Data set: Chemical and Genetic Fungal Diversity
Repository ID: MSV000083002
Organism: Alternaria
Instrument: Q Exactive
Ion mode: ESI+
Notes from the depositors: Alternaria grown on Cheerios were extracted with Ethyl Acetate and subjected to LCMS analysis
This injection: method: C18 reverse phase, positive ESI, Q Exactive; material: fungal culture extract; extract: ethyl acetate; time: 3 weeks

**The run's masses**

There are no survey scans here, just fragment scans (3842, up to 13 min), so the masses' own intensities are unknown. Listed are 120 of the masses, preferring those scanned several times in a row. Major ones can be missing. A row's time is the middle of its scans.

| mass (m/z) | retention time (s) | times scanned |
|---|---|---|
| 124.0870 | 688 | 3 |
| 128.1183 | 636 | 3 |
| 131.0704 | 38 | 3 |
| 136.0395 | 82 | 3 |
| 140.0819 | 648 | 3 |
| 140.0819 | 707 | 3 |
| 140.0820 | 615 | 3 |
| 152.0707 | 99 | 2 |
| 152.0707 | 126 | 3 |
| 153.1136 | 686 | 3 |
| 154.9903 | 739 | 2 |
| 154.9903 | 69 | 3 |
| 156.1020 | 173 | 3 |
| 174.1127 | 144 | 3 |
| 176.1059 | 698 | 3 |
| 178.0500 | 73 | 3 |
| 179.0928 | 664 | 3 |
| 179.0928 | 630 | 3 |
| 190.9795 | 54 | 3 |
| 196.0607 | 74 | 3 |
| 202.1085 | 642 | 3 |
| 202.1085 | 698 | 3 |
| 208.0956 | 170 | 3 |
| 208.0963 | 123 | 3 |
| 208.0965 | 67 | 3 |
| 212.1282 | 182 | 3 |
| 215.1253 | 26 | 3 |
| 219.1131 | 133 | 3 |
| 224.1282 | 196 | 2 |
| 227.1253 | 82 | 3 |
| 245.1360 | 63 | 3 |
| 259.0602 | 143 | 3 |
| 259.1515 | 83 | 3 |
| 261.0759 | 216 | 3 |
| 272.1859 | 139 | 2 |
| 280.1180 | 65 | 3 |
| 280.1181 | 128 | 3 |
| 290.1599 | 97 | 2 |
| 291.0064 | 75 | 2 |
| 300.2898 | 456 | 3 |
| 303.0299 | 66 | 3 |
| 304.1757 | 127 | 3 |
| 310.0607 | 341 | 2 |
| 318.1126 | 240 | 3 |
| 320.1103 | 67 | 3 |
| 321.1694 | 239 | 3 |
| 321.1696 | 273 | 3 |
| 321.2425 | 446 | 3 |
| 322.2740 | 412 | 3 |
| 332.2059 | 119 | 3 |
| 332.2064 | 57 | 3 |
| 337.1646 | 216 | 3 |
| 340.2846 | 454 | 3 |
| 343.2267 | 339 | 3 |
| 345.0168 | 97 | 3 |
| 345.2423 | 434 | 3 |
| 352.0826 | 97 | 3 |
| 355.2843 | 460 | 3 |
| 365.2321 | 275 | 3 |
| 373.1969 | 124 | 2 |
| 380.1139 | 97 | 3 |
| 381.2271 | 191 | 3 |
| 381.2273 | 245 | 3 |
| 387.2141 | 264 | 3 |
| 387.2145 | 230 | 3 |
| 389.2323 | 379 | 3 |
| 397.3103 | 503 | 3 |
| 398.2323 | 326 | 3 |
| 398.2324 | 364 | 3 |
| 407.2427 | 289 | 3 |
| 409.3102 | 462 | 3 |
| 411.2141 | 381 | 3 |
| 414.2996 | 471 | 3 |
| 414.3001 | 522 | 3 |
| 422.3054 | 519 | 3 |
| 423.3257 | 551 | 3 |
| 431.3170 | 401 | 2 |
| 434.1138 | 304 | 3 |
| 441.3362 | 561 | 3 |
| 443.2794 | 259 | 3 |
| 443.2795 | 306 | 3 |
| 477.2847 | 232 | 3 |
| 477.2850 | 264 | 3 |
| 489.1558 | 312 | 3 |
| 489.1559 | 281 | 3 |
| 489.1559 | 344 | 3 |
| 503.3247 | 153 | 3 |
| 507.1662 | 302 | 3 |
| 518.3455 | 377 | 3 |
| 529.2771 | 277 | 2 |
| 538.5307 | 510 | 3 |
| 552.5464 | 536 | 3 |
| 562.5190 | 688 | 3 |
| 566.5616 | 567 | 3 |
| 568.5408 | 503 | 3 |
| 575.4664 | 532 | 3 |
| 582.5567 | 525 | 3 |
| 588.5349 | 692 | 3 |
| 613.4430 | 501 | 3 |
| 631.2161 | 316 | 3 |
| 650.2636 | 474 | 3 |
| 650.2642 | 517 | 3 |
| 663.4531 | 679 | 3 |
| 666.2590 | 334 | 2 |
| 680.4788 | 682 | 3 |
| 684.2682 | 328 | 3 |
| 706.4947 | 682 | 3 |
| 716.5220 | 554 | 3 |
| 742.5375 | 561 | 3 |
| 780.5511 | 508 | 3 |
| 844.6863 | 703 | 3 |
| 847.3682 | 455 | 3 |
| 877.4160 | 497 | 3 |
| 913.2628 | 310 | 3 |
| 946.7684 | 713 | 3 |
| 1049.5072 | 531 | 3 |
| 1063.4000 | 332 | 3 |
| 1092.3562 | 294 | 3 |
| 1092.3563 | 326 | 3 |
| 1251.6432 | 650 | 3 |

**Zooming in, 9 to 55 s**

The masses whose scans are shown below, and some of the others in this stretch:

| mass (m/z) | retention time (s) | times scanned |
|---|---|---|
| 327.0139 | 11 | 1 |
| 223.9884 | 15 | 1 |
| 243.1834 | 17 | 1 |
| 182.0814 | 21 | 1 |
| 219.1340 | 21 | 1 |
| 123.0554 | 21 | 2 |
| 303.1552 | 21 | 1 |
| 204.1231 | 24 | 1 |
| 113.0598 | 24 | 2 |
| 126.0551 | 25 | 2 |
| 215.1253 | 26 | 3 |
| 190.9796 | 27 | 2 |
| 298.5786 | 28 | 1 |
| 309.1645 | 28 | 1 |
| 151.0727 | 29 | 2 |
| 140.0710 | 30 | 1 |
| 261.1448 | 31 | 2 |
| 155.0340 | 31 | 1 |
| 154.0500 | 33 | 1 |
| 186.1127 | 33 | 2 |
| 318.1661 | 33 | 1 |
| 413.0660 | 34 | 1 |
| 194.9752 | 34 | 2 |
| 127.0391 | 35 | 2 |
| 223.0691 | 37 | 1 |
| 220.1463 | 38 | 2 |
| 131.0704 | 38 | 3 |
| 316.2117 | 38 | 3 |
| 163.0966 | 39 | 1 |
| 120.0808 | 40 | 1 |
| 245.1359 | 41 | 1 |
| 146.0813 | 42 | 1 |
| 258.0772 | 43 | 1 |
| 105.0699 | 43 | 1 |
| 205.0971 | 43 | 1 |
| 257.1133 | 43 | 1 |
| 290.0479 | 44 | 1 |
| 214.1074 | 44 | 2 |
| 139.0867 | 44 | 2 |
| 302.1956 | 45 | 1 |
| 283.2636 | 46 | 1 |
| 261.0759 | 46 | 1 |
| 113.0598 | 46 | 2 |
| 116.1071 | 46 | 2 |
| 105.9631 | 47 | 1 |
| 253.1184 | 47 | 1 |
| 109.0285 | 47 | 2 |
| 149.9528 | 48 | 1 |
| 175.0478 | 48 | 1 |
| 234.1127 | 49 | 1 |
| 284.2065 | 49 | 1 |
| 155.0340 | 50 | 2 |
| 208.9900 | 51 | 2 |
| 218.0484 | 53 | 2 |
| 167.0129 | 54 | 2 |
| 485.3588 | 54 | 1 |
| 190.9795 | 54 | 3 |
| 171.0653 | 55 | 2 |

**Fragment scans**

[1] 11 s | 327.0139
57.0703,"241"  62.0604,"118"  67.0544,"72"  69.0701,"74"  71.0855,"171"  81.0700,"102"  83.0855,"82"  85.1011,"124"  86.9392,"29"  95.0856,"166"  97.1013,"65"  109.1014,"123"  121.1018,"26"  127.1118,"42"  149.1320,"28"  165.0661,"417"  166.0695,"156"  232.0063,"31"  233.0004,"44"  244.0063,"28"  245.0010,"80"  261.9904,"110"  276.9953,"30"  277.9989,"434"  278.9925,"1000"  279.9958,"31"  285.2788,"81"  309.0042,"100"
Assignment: Reads as metal adduct ion. Estimated probability 0.52.

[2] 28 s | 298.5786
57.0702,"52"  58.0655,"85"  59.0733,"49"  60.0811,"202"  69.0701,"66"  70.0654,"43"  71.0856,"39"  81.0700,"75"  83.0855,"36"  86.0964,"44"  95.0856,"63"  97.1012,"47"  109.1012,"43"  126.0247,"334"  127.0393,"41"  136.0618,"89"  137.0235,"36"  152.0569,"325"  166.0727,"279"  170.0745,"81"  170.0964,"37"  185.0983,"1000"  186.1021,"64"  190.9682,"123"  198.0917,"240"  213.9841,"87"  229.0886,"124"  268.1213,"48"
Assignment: Low-mass fragments fit 95.0856 C7H11+, 81.0700 C6H9+, 69.0701 C5H9+, 60.0811 C3H10N+, 58.0655 C3H8N+, 57.0702 C4H9+. No confident formula. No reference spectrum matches.

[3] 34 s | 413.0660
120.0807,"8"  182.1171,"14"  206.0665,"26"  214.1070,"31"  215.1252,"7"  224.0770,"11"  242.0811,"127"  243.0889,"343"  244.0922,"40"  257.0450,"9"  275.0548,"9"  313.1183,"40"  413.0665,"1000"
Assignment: Formula candidates: C16H17N2O9S+, score 0.17. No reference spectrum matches.

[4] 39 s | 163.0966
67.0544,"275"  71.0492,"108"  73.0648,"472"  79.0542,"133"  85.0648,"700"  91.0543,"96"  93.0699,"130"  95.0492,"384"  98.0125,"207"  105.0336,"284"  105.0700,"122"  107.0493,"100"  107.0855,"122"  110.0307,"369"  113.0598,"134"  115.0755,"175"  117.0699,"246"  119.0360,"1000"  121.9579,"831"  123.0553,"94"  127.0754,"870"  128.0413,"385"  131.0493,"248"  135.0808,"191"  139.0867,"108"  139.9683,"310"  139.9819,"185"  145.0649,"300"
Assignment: Likely formula C7H14O4 ([M+H]+, ion C7H15O4+).

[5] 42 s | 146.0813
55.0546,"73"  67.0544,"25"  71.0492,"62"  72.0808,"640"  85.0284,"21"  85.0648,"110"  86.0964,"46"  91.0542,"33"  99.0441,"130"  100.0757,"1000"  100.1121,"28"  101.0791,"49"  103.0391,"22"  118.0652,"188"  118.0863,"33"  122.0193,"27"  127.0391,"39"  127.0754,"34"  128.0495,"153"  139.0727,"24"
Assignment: Likely formula C6H11NO3 ([M+H]+, ion C6H12NO3+). Estimated probability 0.95. Likely class: Carboxylic acids and derivatives.
Possible structures for C6H11NO3 [M+H]+ (probability):
  2-formamido-3-methylbutanoic acid, CC(C)C(NC=O)C(=O)O (0.48)
  none of these (0.52)
Peaks:
  100.0757: C5H10NO+
  99.0441: C5H7O2+
  85.0648: C5H9O+
  72.0808: C4H10N+
  71.0492: C4H7O+
  55.0546: C4H7+

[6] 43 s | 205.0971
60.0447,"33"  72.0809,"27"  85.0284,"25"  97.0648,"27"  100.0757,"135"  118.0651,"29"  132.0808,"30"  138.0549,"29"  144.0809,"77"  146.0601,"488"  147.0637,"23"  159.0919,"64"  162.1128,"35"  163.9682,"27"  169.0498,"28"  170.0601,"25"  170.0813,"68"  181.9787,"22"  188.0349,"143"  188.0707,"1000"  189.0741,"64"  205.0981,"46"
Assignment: Tentative: Tryptophan (C11H12N2O2, [M+H]+), NC(Cc1c[nH]c2ccccc12)C(=O)O, or a close isomer. Alternative with the same formula: O=C(O)CNCc1c[nH]c2ccccc12. Class: Organoheterocyclic compounds / Indoles and derivatives.
Peaks:
  205.0981: C11H13N2O2+ (precursor)
  188.0707: C11H10NO2+
  170.0601: C11H8NO+
  159.0919: C10H11N2+
  146.0601: C9H8NO+
  144.0809: C10H10N+
  132.0808: C9H10N+
  118.0651: C8H8N+

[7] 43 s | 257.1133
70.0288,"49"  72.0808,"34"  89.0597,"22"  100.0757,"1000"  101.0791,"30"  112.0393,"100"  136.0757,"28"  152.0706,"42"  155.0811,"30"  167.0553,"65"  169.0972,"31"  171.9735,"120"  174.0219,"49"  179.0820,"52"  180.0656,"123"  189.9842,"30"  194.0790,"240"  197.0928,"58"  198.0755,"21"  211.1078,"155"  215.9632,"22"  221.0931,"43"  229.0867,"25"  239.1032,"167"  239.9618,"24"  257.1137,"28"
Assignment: Likely formula C11H16N2O5 ([M+H]+, ion C11H17N2O5+). Estimated probability 0.73.
Possible structures for C11H16N2O5 [M+H]+ (probability):
  CC(=O)NC(CC(=O)O)C(=O)N1CCCC1C=O (in silico) (0.10)
  none of these (0.90)
Peaks:
  257.1137: C11H17N2O5+ (precursor)
  239.1032: C11H15N2O4+
  221.0931: C11H13N2O3+
  211.1078: C10H15N2O3+
  197.0928: C9H13N2O3+
  180.0656: C9H10NO3+
  179.0820: C9H11N2O2+
  152.0706: C8H10NO2+
  112.0393: C5H6NO2+
  100.0757: C5H10NO+
  70.0288: C3H4NO+

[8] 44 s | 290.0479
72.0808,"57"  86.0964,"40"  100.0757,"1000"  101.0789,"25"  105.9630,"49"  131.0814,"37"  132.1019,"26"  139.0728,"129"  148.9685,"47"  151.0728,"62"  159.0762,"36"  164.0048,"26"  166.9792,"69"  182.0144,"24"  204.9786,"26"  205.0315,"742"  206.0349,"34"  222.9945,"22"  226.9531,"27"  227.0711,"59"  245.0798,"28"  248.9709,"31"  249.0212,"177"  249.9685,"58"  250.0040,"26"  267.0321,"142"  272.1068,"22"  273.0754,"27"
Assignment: Formula candidates: C14H12NO4S+, score 0.51. The first would be C14H11NO4S as [M+H]+. If C14H12NO4S+: fragments: 249.0212 C12H9O4S+, 227.0711 C14H11O3+, 205.0315 C11H9O2S+. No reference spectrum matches.

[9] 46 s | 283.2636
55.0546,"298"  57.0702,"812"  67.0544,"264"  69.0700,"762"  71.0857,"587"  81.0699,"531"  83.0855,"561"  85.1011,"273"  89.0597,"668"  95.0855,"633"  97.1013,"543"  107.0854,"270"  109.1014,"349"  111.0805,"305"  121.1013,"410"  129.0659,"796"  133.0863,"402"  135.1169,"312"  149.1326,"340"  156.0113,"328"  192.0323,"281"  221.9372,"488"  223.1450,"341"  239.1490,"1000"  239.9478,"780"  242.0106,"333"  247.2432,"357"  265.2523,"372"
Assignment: Composition C18H35O2+; not identified further. Estimated probability 0.98.
Peaks:
  265.2523: C18H33O+
  149.1326: C11H17+
  135.1169: C10H15+
  121.1013: C9H13+
  111.0805: C7H11O+
  109.1014: C8H13+
  107.0854: C8H11+
  97.1013: C7H13+
  95.0855: C7H11+
  85.1011: C6H13+
  83.0855: C6H11+
  81.0699: C6H9+
  71.0857: C5H11+
  69.0700: C5H9+
  67.0544: C5H7+
  57.0702: C4H9+
  55.0546: C4H7+

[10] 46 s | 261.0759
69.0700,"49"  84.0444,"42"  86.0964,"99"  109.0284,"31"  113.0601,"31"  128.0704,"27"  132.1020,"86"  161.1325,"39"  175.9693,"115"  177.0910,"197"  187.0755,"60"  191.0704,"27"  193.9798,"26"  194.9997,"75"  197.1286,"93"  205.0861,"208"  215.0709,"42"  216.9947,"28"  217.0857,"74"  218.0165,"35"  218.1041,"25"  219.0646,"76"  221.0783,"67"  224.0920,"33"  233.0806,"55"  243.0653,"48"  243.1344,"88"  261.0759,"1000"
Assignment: Precursor loses CO to 233.0806, C2H2O to 219.0646, CO2 to 217.0857, C2H2O3 to 187.0755. Low-mass fragments fit 132.1020 C6H14NO2+, 128.0704 C6H10NO2+, 113.0601 C6H9O2+, 109.0284 C6H5O2+, 86.0964 C5H12N+, 84.0444 C4H6NO+. Often a marker: 86.0964 (leucine or isoleucine immonium), 84.0444 (glutamate or glutamine fragment); isomers are possible. No confident formula. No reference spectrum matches.

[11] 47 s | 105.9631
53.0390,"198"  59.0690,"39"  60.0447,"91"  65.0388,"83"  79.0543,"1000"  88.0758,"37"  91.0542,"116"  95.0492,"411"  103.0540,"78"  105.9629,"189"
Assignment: No confident formula. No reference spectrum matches.

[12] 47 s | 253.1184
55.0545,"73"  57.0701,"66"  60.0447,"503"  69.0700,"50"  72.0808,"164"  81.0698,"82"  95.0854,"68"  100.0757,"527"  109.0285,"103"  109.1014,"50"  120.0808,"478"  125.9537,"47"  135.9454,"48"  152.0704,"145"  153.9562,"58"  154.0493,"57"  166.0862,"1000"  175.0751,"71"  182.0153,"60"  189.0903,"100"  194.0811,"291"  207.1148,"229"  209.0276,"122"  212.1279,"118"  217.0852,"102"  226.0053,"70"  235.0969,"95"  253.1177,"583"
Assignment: [M+H]+ of C12H16N2O4; probably Ser-phe, NC(CO)C(=O)NC(Cc1ccccc1)C(=O)O or a near isomer. Estimated probability 0.76. Likely class: Carboxylic acids and derivatives.
Peaks:
  253.1177: C12H17N2O4+ (precursor)
  194.0811: C10H12NO3+
  175.0751: C11H11O2+
  166.0862: C9H12NO2+
  154.0493: C7H8NO3+
  152.0704: C8H10NO2+
  120.0808: C8H10N+
  109.1014: C8H13+
  109.0285: C6H5O2+
  100.0757: C5H10NO+
  95.0854: C7H11+
  81.0698: C6H9+
  72.0808: C4H10N+
  69.0700: C5H9+
  60.0447: C2H6NO+
  57.0701: C4H9+
  55.0545: C4H7+

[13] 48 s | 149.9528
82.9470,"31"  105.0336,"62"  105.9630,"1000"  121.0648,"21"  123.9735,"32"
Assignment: Reads as inorganic or metal-containing ion. Estimated probability 0.80.

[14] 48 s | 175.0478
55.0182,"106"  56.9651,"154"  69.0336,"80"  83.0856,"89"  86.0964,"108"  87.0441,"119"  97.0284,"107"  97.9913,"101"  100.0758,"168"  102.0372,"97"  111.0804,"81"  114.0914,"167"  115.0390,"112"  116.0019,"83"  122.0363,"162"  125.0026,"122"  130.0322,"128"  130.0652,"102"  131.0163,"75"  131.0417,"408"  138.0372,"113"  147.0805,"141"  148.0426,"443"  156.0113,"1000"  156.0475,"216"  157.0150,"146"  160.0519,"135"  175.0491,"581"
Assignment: Low-mass fragments fit 115.0390 C5H7O3+, 97.0284 C5H5O2+, 69.0336 C4H5O+, 55.0182 C3H3O+. No confident formula. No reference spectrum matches.

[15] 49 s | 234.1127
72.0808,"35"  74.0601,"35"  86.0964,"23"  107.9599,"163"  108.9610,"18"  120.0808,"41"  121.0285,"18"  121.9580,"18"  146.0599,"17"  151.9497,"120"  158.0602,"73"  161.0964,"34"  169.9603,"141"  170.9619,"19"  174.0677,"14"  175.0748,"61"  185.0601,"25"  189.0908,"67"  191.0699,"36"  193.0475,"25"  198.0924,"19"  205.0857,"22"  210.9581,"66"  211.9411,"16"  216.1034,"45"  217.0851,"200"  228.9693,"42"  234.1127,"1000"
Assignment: Composition C13H16NO3+; not identified further. Estimated probability 0.91.
Peaks:
  234.1127: C13H16NO3+ (precursor)
  217.0851: C13H13O3+
  205.0857: C12H13O3+
  198.0924: C13H12NO+
  191.0699: C11H11O3+
  189.0908: C12H13O2+
  185.0601: C12H9O2+
  175.0748: C11H11O2+
  161.0964: C11H13O+
  158.0602: C10H8NO+
  146.0599: C9H8NO+
  121.0285: C7H5O2+
  120.0808: C8H10N+
  86.0964: C5H12N+
  74.0601: C3H8NO+
  72.0808: C4H10N+

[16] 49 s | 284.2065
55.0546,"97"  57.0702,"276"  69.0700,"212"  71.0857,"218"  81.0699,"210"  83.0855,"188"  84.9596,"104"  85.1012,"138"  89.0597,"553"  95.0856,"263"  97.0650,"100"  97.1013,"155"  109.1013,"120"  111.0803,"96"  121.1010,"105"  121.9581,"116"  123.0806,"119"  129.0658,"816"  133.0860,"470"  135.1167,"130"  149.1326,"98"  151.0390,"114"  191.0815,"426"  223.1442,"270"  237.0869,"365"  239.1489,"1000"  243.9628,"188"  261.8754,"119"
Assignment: Likely formula C12H26O6 ([M+NH4]+, ion C12H30NO6+). Estimated probability 0.85. Likely class: Organooxygen compounds. This scan alone may not settle the call.
Possible structures for C12H26O6 [M+NH4]+ (probability):
  3,6,9,12,15-Pentaoxaheptadecan-1-ol, CCOCCOCCOCCOCCOCCO (0.49)
  none of these (0.51)
Peaks:
  239.1489: C10H23O6+
  149.1326: C11H17+
  135.1167: C10H15+
  133.0860: C6H13O3+
  123.0806: C8H11O+
  121.1010: C9H13+
  111.0803: C7H11O+
  109.1013: C8H13+
  97.1013: C7H13+
  97.0650: C6H9O+
  95.0856: C7H11+
  89.0597: C4H9O2+
  85.1012: C6H13+
  83.0855: C6H11+
  81.0699: C6H9+
  71.0857: C5H11+
  69.0700: C5H9+
  57.0702: C4H9+
  55.0546: C4H7+

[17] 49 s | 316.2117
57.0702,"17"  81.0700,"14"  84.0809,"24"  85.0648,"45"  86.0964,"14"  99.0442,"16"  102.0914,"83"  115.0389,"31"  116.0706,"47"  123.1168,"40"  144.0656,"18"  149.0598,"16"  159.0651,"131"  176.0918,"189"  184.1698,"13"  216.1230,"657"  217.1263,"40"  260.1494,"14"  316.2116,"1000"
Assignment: Tentatively COC(=O)CCC(=O)OCCN1C(C)(C)CC(O)CC1(C)C (C16H29NO5, [M+H]+). Estimated probability 0.65.
Possible structures for C16H29NO5 [M+H]+ (probability):
  COC(=O)CCC(=O)OCCN1C(C)(C)CC(O)CC1(C)C (0.65)
  C=C(CC(=O)OC)OOCCN1C(C)(C)CC(O)CC1(C)C (0.06)
  COC(=O)CCC(=O)OCCN1C(C)(C)CCC(O)C1(C)C (0.03)
  none of these (0.26)
Peaks:
  316.2116: C16H30NO5+ (precursor)
  216.1230: C10H18NO4+
  176.0918: C7H14NO4+
  159.0651: C7H11O4+
  123.1168: C9H15+
  116.0706: C5H10NO2+
  115.0389: C5H7O3+
  102.0914: C5H12NO+
  85.0648: C5H9O+

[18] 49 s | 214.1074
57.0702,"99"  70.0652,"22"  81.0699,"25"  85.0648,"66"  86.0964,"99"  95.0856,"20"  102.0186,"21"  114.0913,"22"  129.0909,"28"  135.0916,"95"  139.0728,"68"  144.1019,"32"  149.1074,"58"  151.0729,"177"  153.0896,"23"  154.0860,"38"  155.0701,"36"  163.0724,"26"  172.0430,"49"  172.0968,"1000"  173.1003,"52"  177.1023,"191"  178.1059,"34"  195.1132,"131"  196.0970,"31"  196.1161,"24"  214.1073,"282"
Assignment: Likely formula C10H15NO4 ([M+H]+, ion C10H16NO4+). Estimated probability 0.84.
Peaks:
  214.1073: C10H16NO4+ (precursor)
  172.0968: C8H14NO3+
  86.0964: C5H12N+
  85.0648: C5H9O+
  57.0702: C4H9+

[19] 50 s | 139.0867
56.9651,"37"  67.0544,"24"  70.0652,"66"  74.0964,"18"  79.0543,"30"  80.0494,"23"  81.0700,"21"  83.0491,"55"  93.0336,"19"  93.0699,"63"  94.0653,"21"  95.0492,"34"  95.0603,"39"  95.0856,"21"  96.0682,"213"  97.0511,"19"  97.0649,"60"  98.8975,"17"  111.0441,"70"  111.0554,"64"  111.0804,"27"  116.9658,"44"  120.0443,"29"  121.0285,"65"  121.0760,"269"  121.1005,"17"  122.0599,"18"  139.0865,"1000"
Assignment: Composition C7H11N2O+; not identified further. Estimated probability 0.98.
Peaks:
  139.0865: C7H11N2O+ (precursor)
  122.0599: C7H8NO+
  121.0760: C7H9N2+
  111.0554: C5H7N2O+
  97.0649: C6H9O+
  95.0603: C5H7N2+
  95.0492: C6H7O+
  94.0653: C6H8N+
  93.0336: C6H5O+
  83.0491: C5H7O+
  81.0700: C6H9+
  80.0494: C5H6N+
  79.0543: C6H7+
  70.0652: C4H8N+
  67.0544: C5H7+

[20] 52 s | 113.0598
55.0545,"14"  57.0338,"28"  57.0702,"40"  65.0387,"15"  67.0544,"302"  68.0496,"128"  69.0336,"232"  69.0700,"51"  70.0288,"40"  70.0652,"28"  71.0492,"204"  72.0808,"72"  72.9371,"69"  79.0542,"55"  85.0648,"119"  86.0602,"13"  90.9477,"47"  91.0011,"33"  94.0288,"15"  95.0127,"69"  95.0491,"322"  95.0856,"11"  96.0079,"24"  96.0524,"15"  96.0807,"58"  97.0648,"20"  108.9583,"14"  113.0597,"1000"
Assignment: Composition C6H9O2+; not identified further. Estimated probability 1.00.
Possible structures for C6H10O3 [M+H-H2O]+ (probability):
  (Hydroxyethyl)methacrylate, C=C(C)C(=O)OCCO (0.14)
  none of these (0.86)
Peaks:
  113.0597: C6H9O2+ (precursor)
  95.0491: C6H7O+
  85.0648: C5H9O+
  71.0492: C4H7O+
  69.0700: C5H9+
  69.0336: C4H5O+
  67.0544: C5H7+
  65.0387: C5H5+
  57.0702: C4H9+
  57.0338: C3H5O+
  55.0545: C4H7+

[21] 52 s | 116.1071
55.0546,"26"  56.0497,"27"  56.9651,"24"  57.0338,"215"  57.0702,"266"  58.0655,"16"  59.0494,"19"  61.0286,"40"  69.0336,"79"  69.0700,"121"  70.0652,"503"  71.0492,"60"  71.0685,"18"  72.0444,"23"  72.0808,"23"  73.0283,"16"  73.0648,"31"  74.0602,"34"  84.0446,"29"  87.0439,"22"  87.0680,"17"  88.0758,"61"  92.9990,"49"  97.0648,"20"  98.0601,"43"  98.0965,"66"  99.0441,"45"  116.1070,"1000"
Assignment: Composition C6H14NO+; not identified further. Estimated probability 1.00.
Peaks:
  116.1070: C6H14NO+ (precursor)
  98.0965: C6H12N+
  88.0758: C4H10NO+
  74.0602: C3H8NO+
  73.0648: C4H9O+
  72.0808: C4H10N+
  72.0444: C3H6NO+
  71.0492: C4H7O+
  70.0652: C4H8N+
  69.0700: C5H9+
  57.0702: C4H9+
  57.0338: C3H5O+
  56.0497: C3H6N+
  55.0546: C4H7+

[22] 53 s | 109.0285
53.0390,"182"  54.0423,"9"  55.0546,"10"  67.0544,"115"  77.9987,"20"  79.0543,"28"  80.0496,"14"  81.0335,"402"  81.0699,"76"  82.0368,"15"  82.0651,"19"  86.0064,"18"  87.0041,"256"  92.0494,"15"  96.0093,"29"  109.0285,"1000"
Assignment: Tentatively 5-Hydroxymethyl-2-furancarboxaldehyde, O=Cc1ccc(CO)o1 or a related isomer (C6H6O3, [M+H-H2O]+). Estimated probability 0.55.
Possible structures (probability):
  5-Hydroxymethyl-2-furancarboxaldehyde, O=Cc1ccc(CO)o1 as [M+H-H2O]+ (0.27)
  1,4-benzoquinone, O=C1C=CC(=O)C=C1 as [M+H]+ (0.04)
  none of these (0.69)
Peaks:
  109.0285: C6H5O2+ (precursor)
  81.0335: C5H5O+
  53.0390: C4H5+

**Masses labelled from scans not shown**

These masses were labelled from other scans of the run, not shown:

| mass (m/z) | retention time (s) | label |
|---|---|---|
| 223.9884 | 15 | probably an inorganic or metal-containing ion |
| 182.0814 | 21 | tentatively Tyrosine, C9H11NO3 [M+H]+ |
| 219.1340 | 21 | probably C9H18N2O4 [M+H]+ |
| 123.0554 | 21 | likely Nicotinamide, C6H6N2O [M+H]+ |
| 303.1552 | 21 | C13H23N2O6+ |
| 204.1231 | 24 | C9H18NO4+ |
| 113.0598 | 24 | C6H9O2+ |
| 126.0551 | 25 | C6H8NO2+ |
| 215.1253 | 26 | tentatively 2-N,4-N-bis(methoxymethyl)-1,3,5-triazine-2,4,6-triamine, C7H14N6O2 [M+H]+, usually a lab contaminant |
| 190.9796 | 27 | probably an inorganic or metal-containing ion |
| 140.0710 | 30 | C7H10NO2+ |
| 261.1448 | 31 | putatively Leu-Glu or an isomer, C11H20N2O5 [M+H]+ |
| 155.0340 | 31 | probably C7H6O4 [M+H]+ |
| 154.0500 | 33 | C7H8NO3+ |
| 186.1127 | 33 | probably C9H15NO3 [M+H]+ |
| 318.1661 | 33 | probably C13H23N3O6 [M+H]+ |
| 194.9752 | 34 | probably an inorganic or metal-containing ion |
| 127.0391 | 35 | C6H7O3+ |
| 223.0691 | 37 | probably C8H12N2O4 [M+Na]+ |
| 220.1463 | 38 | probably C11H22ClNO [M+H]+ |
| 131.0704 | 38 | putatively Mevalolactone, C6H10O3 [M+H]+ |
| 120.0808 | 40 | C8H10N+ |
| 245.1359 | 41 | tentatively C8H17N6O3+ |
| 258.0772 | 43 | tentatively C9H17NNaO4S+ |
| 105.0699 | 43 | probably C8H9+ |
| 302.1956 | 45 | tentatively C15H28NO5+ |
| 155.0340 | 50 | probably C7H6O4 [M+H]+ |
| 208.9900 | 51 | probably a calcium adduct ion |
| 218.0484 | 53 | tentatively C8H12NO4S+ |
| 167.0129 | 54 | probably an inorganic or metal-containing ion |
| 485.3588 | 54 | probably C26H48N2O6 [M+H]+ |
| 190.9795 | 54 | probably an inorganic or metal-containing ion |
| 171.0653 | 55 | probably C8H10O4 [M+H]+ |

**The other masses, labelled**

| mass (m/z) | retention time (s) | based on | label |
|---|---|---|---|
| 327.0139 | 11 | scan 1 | probably a metal adduct ion |
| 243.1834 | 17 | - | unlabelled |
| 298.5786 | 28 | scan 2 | unlabelled |
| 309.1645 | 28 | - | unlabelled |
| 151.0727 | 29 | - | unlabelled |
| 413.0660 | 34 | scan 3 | unlabelled |
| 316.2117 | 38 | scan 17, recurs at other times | tentatively COC(=O)CCC(=O)OCCN1C(C)(C)CC(O)CC1(C)C, C16H29NO5 [M+H]+, usually a lab contaminant (perhaps background, or a peak's tail) |
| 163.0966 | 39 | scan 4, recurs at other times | probably C7H14O4 [M+H]+ (perhaps background, or a peak's tail) |
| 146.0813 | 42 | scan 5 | probably C6H11NO3 [M+H]+ |
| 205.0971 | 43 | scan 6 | tentatively Tryptophan or an isomer, C11H12N2O2 [M+H]+ |
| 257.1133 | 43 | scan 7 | probably C11H16N2O5 [M+H]+ |
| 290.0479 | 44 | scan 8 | unlabelled |
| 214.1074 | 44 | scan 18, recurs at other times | probably C10H15NO4 [M+H]+ (perhaps background, or a peak's tail) |
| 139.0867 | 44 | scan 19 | C7H11N2O+ |
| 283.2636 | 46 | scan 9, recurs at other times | C18H35O2+ (perhaps background, or a peak's tail) |
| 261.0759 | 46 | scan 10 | unlabelled |
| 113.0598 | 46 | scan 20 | C6H9O2+ |
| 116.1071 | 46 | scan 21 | C6H14NO+ |
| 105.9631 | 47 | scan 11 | unlabelled |
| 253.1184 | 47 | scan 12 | likely Ser-phe or an isomer, C12H16N2O4 [M+H]+ |
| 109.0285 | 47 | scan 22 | tentatively 5-Hydroxymethyl-2-furancarboxaldehyde or an isomer, C6H6O3 [M+H-H2O]+ |
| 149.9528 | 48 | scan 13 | probably an inorganic or metal-containing ion |
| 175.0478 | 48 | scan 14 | unlabelled |
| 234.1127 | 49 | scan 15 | C13H16NO3+ |
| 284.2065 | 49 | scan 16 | probably C12H26O6 [M+NH4]+ |